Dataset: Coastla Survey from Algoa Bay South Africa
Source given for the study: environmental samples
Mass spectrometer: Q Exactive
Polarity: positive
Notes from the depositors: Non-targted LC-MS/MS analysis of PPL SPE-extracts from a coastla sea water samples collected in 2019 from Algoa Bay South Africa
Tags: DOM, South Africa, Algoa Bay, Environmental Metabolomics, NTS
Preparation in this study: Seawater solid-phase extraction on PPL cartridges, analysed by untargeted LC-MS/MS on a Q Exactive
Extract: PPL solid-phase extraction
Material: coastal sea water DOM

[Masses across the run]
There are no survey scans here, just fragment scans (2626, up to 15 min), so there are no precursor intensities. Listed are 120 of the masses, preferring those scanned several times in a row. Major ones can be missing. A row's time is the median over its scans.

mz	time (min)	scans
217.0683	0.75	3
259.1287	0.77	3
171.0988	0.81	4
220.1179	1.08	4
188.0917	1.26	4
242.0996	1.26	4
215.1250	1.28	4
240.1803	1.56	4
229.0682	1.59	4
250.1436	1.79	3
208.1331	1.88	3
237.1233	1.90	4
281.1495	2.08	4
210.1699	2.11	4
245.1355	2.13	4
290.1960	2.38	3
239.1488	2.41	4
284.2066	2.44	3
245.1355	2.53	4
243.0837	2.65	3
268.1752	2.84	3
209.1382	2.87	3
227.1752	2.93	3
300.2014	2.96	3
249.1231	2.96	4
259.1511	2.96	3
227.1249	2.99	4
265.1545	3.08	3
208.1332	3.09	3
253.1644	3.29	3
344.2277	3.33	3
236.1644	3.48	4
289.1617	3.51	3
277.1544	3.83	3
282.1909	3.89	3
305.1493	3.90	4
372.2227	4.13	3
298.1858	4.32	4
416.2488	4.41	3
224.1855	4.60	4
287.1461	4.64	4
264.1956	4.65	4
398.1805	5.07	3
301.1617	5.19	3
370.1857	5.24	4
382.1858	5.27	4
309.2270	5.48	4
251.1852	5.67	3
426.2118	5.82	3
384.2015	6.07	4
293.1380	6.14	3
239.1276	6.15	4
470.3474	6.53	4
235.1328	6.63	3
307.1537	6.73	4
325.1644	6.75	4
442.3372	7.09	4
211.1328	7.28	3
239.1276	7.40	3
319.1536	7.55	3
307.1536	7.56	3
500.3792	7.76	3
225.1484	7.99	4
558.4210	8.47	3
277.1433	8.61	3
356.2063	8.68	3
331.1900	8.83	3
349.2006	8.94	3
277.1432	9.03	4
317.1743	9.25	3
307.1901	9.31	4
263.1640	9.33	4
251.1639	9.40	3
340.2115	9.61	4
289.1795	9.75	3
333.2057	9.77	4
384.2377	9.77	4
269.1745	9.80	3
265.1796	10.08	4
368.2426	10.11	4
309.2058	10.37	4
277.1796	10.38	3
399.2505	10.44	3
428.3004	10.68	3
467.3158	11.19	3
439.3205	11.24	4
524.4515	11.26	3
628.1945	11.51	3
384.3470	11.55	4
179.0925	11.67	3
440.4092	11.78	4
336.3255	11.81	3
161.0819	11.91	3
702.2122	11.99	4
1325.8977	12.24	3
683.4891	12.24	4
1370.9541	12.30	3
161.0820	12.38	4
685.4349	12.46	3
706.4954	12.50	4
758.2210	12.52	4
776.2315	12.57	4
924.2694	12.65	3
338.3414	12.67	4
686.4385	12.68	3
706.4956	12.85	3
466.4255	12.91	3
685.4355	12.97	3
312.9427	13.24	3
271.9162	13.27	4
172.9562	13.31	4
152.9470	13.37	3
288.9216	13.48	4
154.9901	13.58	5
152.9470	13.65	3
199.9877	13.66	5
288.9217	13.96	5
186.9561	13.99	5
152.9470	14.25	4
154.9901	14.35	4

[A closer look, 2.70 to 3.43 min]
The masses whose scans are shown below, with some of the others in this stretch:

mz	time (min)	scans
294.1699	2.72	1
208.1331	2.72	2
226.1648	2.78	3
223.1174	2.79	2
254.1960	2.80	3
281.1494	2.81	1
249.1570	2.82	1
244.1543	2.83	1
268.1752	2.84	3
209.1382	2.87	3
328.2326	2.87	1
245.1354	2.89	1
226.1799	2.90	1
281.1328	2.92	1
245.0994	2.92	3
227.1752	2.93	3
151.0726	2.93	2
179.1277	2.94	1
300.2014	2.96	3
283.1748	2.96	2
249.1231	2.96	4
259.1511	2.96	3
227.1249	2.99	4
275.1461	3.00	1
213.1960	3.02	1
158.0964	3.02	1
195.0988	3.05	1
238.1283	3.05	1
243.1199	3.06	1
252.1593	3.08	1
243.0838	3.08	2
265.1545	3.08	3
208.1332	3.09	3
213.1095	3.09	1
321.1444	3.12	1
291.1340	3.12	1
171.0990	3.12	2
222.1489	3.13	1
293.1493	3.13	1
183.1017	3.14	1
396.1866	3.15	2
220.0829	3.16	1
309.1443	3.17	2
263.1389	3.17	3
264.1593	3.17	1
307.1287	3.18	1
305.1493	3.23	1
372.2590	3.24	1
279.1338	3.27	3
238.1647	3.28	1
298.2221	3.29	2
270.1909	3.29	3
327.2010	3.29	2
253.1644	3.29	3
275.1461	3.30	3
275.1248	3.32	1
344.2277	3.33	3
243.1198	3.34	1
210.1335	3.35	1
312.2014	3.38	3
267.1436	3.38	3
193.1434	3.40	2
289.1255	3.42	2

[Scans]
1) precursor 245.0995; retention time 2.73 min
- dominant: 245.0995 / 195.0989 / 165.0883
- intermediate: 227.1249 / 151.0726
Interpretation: Ion C9H18NaO6+, likely [M+Na]+ of C9H18O6; structure open. This ion alone may not settle the call. Confidence 0.93.
Peaks: 245.0995: C9H18NaO6+ (precursor) | 165.0883: C8H14NaO2+ (loss of CH4O4) | 151.0726: C7H12NaO2+ (loss of C2H6O4)

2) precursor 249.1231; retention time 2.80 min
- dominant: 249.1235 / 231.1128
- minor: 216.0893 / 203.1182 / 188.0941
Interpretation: Composition C13H17N2O3+; not identified further. Confidence 1.00.
Peaks: 249.1235: C13H17N2O3+ (precursor) | 231.1128: C13H15N2O2+ (loss of H2O) | 203.1182: C12H15N2O+ (loss of CH2O2)

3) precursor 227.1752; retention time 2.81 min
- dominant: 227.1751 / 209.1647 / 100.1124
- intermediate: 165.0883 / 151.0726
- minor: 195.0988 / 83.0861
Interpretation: Composition C12H23N2O2+; not identified further. Confidence 1.00.
Peaks: 227.1751: C12H23N2O2+ (precursor) | 209.1647: C12H21N2O+ (loss of H2O) | 100.1124: C6H14N+ | 83.0861: C6H11+

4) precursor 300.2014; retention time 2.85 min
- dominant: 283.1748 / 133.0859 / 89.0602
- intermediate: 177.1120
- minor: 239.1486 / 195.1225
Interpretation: [M+NH4]+ of C12H26O7: Hexaethylene glycol, OCCOCCOCCOCCOCCOCCO. Confidence 0.95. Class: Organooxygen compounds.
Peaks: 283.1748: C12H27O7+ (loss of NH3) | 195.1225: C8H19O5+ | 89.0602: C4H9O2+
Candidates for C12H26O7 [M+NH4]+, with the chance of each: Hexaethylene glycol, OCCOCCOCCOCCOCCOCCO: 95% | something else: 5%

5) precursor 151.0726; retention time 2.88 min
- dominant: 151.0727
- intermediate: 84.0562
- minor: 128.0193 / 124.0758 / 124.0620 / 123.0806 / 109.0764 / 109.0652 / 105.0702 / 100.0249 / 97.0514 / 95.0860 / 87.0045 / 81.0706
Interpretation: By mass alone: 109.0764 C6H9N2+, 109.0652 C7H9O+, 97.0514 C3H5N4+, 95.0860 C7H11+, 84.0562 C3H6N3+.

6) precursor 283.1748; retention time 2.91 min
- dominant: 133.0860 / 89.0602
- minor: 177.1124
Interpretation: Elutes with scan 4, and together they fit one molecule, C12H26O7, as [M+NH4]+ there and [M+H]+ here. Neutral formula C12H26O7 ([M+H]+); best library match Hexaethylene glycol, SMILES OCCOCCOCCOCCOCCOCCO.
Peaks: 177.1124: C8H17O4+ | 89.0602: C4H9O2+

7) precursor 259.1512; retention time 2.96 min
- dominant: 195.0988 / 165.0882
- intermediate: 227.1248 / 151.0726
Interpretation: Ion C9H19N6O3+, likely [M+H]+ of C9H18N6O3; structure open. Confidence 0.97. Class: Triazines.
Peaks: 227.1248: C8H15N6O2+ (loss of CH4O) | 195.0988: C7H11N6O+ | 165.0882: C6H9N6+
Candidates for C9H18N6O3 [M+H]+, with the chance of each: COCNc1nc(NCOC)nc(NCOC)n1: 45% | COCNc1nc(N)nc(N(COC)COC)n1: 24% | something else: 31%

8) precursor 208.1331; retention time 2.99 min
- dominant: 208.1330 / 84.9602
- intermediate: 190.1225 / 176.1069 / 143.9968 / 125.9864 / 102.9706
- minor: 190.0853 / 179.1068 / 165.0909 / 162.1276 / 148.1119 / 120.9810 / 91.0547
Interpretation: Composition C12H18NO2+; not identified further.

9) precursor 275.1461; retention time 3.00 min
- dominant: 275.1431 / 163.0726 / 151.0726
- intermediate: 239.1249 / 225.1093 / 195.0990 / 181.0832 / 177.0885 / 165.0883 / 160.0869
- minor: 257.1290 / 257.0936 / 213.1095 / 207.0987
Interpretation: Precursor loses 2 H2O to 239.1249.

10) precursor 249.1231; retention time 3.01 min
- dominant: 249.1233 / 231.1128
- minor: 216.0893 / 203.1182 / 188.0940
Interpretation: Ion C13H17N2O3+, likely [M+H]+ of C13H16N2O3; structure open. Confidence 0.90.
Peaks: 249.1233: C13H17N2O3+ (precursor) | 231.1128: C13H15N2O2+ (loss of H2O) | 203.1182: C12H15N2O+ (loss of CH2O2)
Candidates for C13H16N2O3 [M+H]+, with the chance of each: Cc1c(N)c(O)c2c(C)c3n(c2c1O)CCC3O: 5% | Cc1c(CO)c2c(n1C)C(=O)C=C(N(C)C)C2=O: 5% | CC1=C(N2CC2)C(=O)C(CCO)=C(N2CC2)C1=O: 3% | something else: 87%

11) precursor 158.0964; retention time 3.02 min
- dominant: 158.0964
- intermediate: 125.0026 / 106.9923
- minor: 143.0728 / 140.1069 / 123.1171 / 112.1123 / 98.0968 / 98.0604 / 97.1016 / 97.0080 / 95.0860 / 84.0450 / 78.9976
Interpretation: Tentative composition C11H12N+. This spectrum alone may not be enough to confirm it.

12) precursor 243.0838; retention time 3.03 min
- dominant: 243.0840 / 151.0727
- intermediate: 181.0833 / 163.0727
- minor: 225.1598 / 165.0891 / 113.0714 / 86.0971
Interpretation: Ion C9H16NaO6+, likely [M+Na]+ of C9H16O6; structure open. This ion alone may not settle the call. Confidence 0.92.
Peaks: 243.0840: C9H16NaO6+ (precursor) | 181.0833: C8H14NaO3+ (loss of CH2O3) | 165.0891: C8H14NaO2+ (loss of CH2O4) | 163.0727: C8H12NaO2+ (loss of CH4O4) | 151.0727: C7H12NaO2+ (loss of C2H4O4)

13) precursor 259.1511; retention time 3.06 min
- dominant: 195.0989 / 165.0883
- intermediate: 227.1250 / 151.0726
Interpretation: Ion C9H19N6O3+, likely [M+H]+ of C9H18N6O3; structure open. Confidence 0.97. Class: Triazines.
Peaks: 227.1250: C8H15N6O2+ (loss of CH4O) | 195.0989: C7H11N6O+ | 165.0883: C6H9N6+
Candidates for C9H18N6O3 [M+H]+, with the chance of each: COCNc1nc(NCOC)nc(NCOC)n1: 45% | COCNc1nc(N)nc(N(COC)COC)n1: 24% | something else: 31%

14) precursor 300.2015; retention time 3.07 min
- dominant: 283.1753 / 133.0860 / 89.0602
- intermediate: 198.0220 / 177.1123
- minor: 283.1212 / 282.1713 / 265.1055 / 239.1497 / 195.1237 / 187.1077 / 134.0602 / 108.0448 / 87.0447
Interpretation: [M+NH4]+ of C12H26O7: Hexaethylene glycol, OCCOCCOCCOCCOCCOCCO. Confidence 0.92. Class: Organooxygen compounds.
Peaks: 283.1753: C12H27O7+ (loss of NH3) | 89.0602: C4H9O2+
Candidates for C12H26O7 [M+NH4]+, with the chance of each: Hexaethylene glycol, OCCOCCOCCOCCOCCOCCO: 92% | something else: 8%

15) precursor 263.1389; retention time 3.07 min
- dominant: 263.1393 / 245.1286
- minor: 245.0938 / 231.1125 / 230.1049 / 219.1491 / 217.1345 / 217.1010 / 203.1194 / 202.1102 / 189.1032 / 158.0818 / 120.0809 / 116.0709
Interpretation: Ion C14H19N2O3+, likely [M+H]+ of C14H18N2O3; structure open. Confidence 0.70.
Peaks: 263.1393: C14H19N2O3+ (precursor) | 245.1286: C14H17N2O2+ (loss of H2O) | 231.1125: C13H15N2O2+ (loss of CH4O) | 219.1491: C13H19N2O+ (loss of CO2) | 217.1345: C13H17N2O+ (loss of CH2O2) | 189.1032: C11H13N2O+ (loss of C3H6O2) | 158.0818: C7H12NO3+ | 120.0809: C8H10N+ | 116.0709: C5H10NO2+

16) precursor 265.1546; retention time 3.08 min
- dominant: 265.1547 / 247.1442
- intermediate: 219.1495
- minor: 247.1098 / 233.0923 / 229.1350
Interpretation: Composition C14H21N2O3+; not identified further. Confidence 1.00.
Peaks: 265.1547: C14H21N2O3+ (precursor) | 247.1442: C14H19N2O2+ (loss of H2O) | 219.1495: C13H19N2O+ (loss of CH2O2)

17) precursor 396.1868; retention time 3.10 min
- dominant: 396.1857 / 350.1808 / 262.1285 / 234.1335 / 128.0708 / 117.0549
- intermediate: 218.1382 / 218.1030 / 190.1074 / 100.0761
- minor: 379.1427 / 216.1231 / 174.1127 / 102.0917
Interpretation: Ion C16H30NO10+, likely [M+H]+ of C16H29NO10; structure open. Confidence 0.98. Class: Carboxylic acids and derivatives.
Peaks: 396.1857: C16H30NO10+ (precursor) | 350.1808: C15H28NO8+ (loss of CH2O2) | 262.1285: C11H20NO6+ | 234.1335: C10H20NO5+ | 218.1382: C10H20NO4+ | 218.1030: C9H16NO5+ | 216.1231: C10H18NO4+ | 190.1074: C8H16NO4+ | 174.1127: C8H16NO3+ | 128.0708: C6H10NO2+ | 117.0549: C5H9O3+ | 102.0917: C5H12NO+ | 100.0761: C5H10NO+

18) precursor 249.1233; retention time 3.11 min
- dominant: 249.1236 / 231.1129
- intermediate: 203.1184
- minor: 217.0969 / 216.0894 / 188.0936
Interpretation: Ion C13H17N2O3+, likely [M+H]+ of C13H16N2O3; structure open. Confidence 0.72.
Peaks: 249.1236: C13H17N2O3+ (precursor) | 231.1129: C13H15N2O2+ (loss of H2O) | 217.0969: C12H13N2O2+ (loss of CH4O) | 203.1184: C12H15N2O+ (loss of CH2O2)
Candidates for C13H16N2O3 [M+H]+, with the chance of each: CC1=C(N2CC2)C(=O)C(CCO)=C(N2CC2)C1=O: 7% | Cc1c(CO)c2c(n1C)C(=O)C=C(N(C)C)C2=O: 7% | something else: 86%

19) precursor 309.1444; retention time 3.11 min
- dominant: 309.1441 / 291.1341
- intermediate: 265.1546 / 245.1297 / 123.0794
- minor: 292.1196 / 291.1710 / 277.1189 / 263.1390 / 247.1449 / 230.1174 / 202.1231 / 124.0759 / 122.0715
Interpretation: Composition C15H21N2O5+; not identified further. Confidence 0.95.
Peaks: 309.1441: C15H21N2O5+ (precursor) | 291.1341: C15H19N2O4+ (loss of H2O) | 277.1189: C14H17N2O4+ (loss of CH4O) | 265.1546: C14H21N2O3+ (loss of CO2) | 263.1390: C14H19N2O3+ (loss of CH2O2) | 247.1449: C14H19N2O2+ (loss of CH2O3) | 230.1174: C14H16NO2+ (loss of CH5NO3) | 202.1231: C13H16NO+ | 124.0759: C7H10NO+

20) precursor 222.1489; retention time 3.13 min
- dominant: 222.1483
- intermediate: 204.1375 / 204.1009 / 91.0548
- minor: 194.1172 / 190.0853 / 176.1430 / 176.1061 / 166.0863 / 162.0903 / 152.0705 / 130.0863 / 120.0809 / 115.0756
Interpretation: Composition C13H20NO2+; not identified further. Confidence 0.96.
Peaks: 222.1483: C13H20NO2+ (precursor) | 204.1375: C13H18NO+ (loss of H2O) | 194.1172: C11H16NO2+ (loss of C2H4) | 176.1430: C12H18N+ (loss of CH2O2) | 166.0863: C9H12NO2+ (loss of C4H8) | 152.0705: C8H10NO2+ (loss of C5H10) | 130.0863: C6H12NO2+ (loss of C7H8) | 120.0809: C8H10N+ | 115.0756: C6H11O2+ | 91.0548: C7H7+

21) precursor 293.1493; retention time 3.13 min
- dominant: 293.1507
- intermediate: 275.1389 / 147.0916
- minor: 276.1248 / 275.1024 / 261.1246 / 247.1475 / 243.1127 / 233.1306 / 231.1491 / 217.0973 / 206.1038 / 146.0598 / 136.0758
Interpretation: Composition C15H21N2O4+; not identified further. Confidence 0.99.
Peaks: 293.1507: C15H21N2O4+ (precursor) | 275.1389: C15H19N2O3+ (loss of H2O) | 261.1246: C14H17N2O3+ (loss of CH4O) | 243.1127: C14H15N2O2+ | 231.1491: C14H19N2O+ (loss of CH2O3) | 217.0973: C12H13N2O2+ (loss of C3H8O2) | 147.0916: C9H11N2+ | 146.0598: C9H8NO+ | 136.0758: C8H10NO+

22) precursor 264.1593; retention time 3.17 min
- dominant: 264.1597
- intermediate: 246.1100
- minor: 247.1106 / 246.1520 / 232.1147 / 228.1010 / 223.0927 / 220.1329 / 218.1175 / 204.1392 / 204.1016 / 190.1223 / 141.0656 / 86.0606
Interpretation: Tentative composition C15H22NO3+.

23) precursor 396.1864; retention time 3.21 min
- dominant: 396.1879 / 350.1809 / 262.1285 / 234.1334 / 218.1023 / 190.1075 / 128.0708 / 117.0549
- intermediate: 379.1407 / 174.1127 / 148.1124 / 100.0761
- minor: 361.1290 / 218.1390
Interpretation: Composition C16H30NO10+; not identified further. Confidence 0.99. Class: Carboxylic acids and derivatives.
Peaks: 396.1879: C16H30NO10+ (precursor) | 350.1809: C15H28NO8+ (loss of CH2O2) | 262.1285: C11H20NO6+ | 234.1334: C10H20NO5+ | 218.1390: C10H20NO4+ | 218.1023: C9H16NO5+ | 190.1075: C8H16NO4+ | 174.1127: C8H16NO3+ | 148.1124: C10H14N+ | 128.0708: C6H10NO2+ | 117.0549: C5H9O3+ | 100.0761: C5H10NO+

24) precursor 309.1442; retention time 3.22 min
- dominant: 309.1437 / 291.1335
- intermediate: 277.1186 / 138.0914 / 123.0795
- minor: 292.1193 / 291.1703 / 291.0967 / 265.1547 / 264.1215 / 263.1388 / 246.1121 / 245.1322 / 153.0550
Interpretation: Composition C15H21N2O5+; not identified further. Confidence 0.98.
Peaks: 309.1437: C15H21N2O5+ (precursor) | 291.1335: C15H19N2O4+ (loss of H2O) | 277.1186: C14H17N2O4+ (loss of CH4O) | 265.1547: C14H21N2O3+ (loss of CO2) | 263.1388: C14H19N2O3+ (loss of CH2O2) | 246.1121: C14H16NO3+ (loss of CH5NO2) | 153.0550: C8H9O3+ | 138.0914: C8H12NO+

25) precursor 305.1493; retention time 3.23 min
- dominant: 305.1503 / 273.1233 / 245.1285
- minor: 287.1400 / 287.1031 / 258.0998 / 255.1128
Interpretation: Ion C16H21N2O4+, likely [M+H]+ of C16H20N2O4; structure open. Confidence 0.94.
Peaks: 305.1503: C16H21N2O4+ (precursor) | 287.1400: C16H19N2O3+ (loss of H2O) | 273.1233: C15H17N2O3+ (loss of CH4O) | 255.1128: C15H15N2O2+ | 245.1285: C14H17N2O2+ (loss of C2H4O2)
Candidates for C16H20N2O4 [M+H]+, with the chance of each: Tomaymycin, CC=C1CC2C(OC)Nc3cc(O)c(OC)cc3C(=O)N2C1: 39% | something else: 61%

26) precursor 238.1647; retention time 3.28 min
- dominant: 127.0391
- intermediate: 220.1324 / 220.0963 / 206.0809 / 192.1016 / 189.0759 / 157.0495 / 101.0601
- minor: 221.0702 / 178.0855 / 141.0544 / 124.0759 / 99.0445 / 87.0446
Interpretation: Tentative composition C10H24NO5+. This ion alone may not settle the call. Confidence 0.76.
Peaks: 127.0391: C6H7O3+ | 124.0759: C7H10NO+ | 101.0601: C5H9O2+ | 99.0445: C5H7O2+ | 87.0446: C4H7O2+

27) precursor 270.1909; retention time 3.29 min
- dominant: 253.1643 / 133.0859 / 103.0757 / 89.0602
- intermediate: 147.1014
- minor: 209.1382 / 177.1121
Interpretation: [M+NH4]+ of C11H24O6: 2,5,8,11,14-Pentaoxahexadecan-16-ol, COCCOCCOCCOCCOCCO. Confidence 0.95. Class: Organooxygen compounds.
Peaks: 253.1643: C11H25O6+ (loss of NH3) | 209.1382: C9H21O5+ (loss of C2H7NO) | 177.1121: C8H17O4+ | 147.1014: C7H15O3+ | 103.0757: C5H11O2+ | 89.0602: C4H9O2+
Candidates for C11H24O6 [M+NH4]+, with the chance of each: 2,5,8,11,14-Pentaoxahexadecan-16-ol, COCCOCCOCCOCCOCCO: 95% | something else: 5%

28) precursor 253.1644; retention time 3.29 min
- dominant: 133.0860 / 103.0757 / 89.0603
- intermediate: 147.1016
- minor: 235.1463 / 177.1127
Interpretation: Appears at about the same time as scan 27, and together they fit one molecule, C11H24O6, as [M+NH4]+ there and [M+H]+ here. So this ion is probably C11H25O6+.
Peaks: 147.1016: C7H15O3+ | 103.0757: C5H11O2+ | 89.0603: C4H9O2+

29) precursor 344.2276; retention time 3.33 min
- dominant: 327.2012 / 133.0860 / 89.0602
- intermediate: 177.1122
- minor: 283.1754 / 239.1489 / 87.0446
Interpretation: [M+NH4]+ of C14H30O8: heptaethylene glycol, OCCOCCOCCOCCOCCOCCOCCO. Confidence 0.96. Class: Organooxygen compounds.
Peaks: 327.2012: C14H31O8+ (loss of NH3) | 177.1122: C8H17O4+ | 89.0602: C4H9O2+
Candidates for C14H30O8 [M+NH4]+, with the chance of each: heptaethylene glycol, OCCOCCOCCOCCOCCOCCOCCO: 96% | something else: 4%

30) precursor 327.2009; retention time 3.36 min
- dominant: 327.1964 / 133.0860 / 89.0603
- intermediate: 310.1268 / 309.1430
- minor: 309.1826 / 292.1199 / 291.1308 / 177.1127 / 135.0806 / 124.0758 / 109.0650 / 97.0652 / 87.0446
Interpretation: Appears at about the same time as scan 29, and the two masses fit one molecule, C14H30O8, as [M+NH4]+ there and [M+H]+ here. [M+H]+ of C14H30O8, probably heptaethylene glycol, OCCOCCOCCOCCOCCOCCOCCO. Confidence 0.88. Class: Organooxygen compounds.
Peaks: 177.1127: C8H17O4+ | 135.0806: C9H11O+ | 109.0650: C7H9O+ | 97.0652: C6H9O+ | 89.0603: C4H9O2+ | 87.0446: C4H7O2+
Candidates for C14H30O8 [M+H]+, with the chance of each: heptaethylene glycol, OCCOCCOCCOCCOCCOCCOCCO: 88% | something else: 12%

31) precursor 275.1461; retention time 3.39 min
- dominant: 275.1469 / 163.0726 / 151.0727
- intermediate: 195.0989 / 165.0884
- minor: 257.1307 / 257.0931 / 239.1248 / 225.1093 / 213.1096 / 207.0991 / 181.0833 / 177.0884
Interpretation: Elutes with scan 27, and the two masses fit one molecule, C11H24O6, as [M+NH4]+ there and [M+Na]+ here. Tentatively 2,5,8,11,14-Pentaoxahexadecan-16-ol, COCCOCCOCCOCCOCCO or a related isomer (C11H24O6, [M+Na]+). This ion alone may not settle the call. Confidence 0.52.
Peaks: 275.1469: C11H24NaO6+ (precursor) | 213.1096: C9H18NaO4+ (loss of C2H6O2)

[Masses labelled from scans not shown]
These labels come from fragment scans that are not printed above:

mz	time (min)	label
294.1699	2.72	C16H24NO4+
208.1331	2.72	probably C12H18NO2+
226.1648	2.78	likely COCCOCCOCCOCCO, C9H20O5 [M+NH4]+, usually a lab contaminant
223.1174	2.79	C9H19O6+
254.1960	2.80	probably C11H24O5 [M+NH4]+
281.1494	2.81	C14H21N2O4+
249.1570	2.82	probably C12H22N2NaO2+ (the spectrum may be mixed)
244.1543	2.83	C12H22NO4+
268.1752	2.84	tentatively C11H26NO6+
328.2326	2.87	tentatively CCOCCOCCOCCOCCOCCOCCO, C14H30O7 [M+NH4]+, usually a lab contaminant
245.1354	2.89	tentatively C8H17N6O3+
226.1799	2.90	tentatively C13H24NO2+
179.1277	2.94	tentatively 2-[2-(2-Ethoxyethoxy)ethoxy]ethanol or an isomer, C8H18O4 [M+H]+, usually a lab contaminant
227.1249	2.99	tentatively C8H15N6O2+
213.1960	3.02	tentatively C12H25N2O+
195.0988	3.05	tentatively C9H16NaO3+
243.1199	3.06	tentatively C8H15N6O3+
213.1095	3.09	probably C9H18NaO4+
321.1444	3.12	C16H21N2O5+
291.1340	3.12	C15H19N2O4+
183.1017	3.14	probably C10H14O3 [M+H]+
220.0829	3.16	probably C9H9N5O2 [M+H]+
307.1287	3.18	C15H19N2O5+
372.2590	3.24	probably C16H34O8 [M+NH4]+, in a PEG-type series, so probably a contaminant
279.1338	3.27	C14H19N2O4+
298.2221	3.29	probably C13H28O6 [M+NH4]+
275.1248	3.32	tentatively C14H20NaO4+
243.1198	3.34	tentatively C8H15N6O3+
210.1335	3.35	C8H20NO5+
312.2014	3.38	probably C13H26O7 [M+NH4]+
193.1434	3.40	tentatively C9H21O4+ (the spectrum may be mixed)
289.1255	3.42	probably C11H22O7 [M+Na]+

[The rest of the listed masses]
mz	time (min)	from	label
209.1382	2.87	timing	probably [M+H]+ of the molecule that gives 226.1648 (likely COCCOCCOCCOCCO), usually a lab contaminant
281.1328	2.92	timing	probably [M+Na]+ of the molecule that gives 259.1511 (C9H18N6O3)
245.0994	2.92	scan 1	probably C9H18O6 [M+Na]+
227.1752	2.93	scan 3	C12H23N2O2+
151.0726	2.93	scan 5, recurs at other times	not assigned (perhaps background, or a peak's tail)
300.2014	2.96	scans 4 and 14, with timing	probably [M+NH4]+ of the molecule that gives 283.1748 (putatively Hexaethylene glycol), usually a lab contaminant
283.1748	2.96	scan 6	putatively Hexaethylene glycol, C12H26O7 [M+H]+, usually a lab contaminant
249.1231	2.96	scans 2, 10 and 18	probably C13H16N2O3 [M+H]+
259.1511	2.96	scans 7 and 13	probably C9H18N6O3 [M+H]+
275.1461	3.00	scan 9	not assigned
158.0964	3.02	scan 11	tentatively C11H12N+
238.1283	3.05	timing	probably [M+NH4]+ of the molecule that gives 243.0838 (C9H16O6)
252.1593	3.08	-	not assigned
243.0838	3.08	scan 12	probably C9H16O6 [M+Na]+
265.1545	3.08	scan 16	C14H21N2O3+
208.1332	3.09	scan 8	probably C12H18NO2+
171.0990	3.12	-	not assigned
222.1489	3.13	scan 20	C13H20NO2+
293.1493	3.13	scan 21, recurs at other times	C15H21N2O4+ (perhaps background, or a peak's tail)
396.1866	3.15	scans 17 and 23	probably C16H29NO10 [M+H]+
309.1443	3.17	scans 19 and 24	C15H21N2O5+
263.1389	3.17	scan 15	probably C14H18N2O3 [M+H]+
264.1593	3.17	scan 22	tentatively C15H22NO3+
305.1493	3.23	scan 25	probably C16H20N2O4 [M+H]+
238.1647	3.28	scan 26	tentatively C10H24NO5+
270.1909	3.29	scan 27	2,5,8,11,14-Pentaoxahexadecan-16-ol, C11H24O6 [M+NH4]+, usually a lab contaminant
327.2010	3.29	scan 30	likely heptaethylene glycol, C14H30O8 [M+H]+, usually a lab contaminant
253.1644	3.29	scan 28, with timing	probably [M+H]+ of the molecule that gives 270.1909 (2,5,8,11,14-Pentaoxahexadecan-16-ol), usually a lab contaminant
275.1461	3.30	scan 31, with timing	probably [M+Na]+ of the molecule that gives 270.1909 (2,5,8,11,14-Pentaoxahexadecan-16-ol), usually a lab contaminant
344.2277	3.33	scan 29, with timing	probably [M+NH4]+ of the molecule that gives 327.2010 (likely heptaethylene glycol), usually a lab contaminant
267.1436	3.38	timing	probably [M+H]+ of the molecule that gives 289.1255 (C11H22O7)

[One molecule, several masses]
- At 2.78 min, 2 masses probably come from one molecule, likely COCCOCCOCCOCCO (C9H20O5), usually a lab contaminant: 226.1648 [M+NH4]+ and 209.1382 [M+H]+.
- At 2.96 min, 2 masses probably come from one molecule, putatively Hexaethylene glycol (C12H26O7), usually a lab contaminant: 283.1748 [M+H]+ and 300.2014 [M+NH4]+.
- At 2.96 min, 2 masses probably come from one molecule, C9H18N6O3: 259.1511 [M+H]+ and 281.1328 [M+Na]+.
- At 3.08 min, 2 masses probably come from one molecule, C9H16O6: 243.0838 [M+Na]+ and 238.1283 [M+NH4]+.
- At 3.29 min, 3 masses probably come from one molecule, 2,5,8,11,14-Pentaoxahexadecan-16-ol (C11H24O6), usually a lab contaminant: 270.1909 [M+NH4]+, 253.1644 [M+H]+ and 275.1461 [M+Na]+.
- At 3.29 min, 2 masses probably come from one molecule, likely heptaethylene glycol (C14H30O8), usually a lab contaminant: 327.2010 [M+H]+ and 344.2277 [M+NH4]+.
- At 3.42 min, 2 masses probably come from one molecule, C11H22O7: 289.1255 [M+Na]+ and 267.1436 [M+H]+.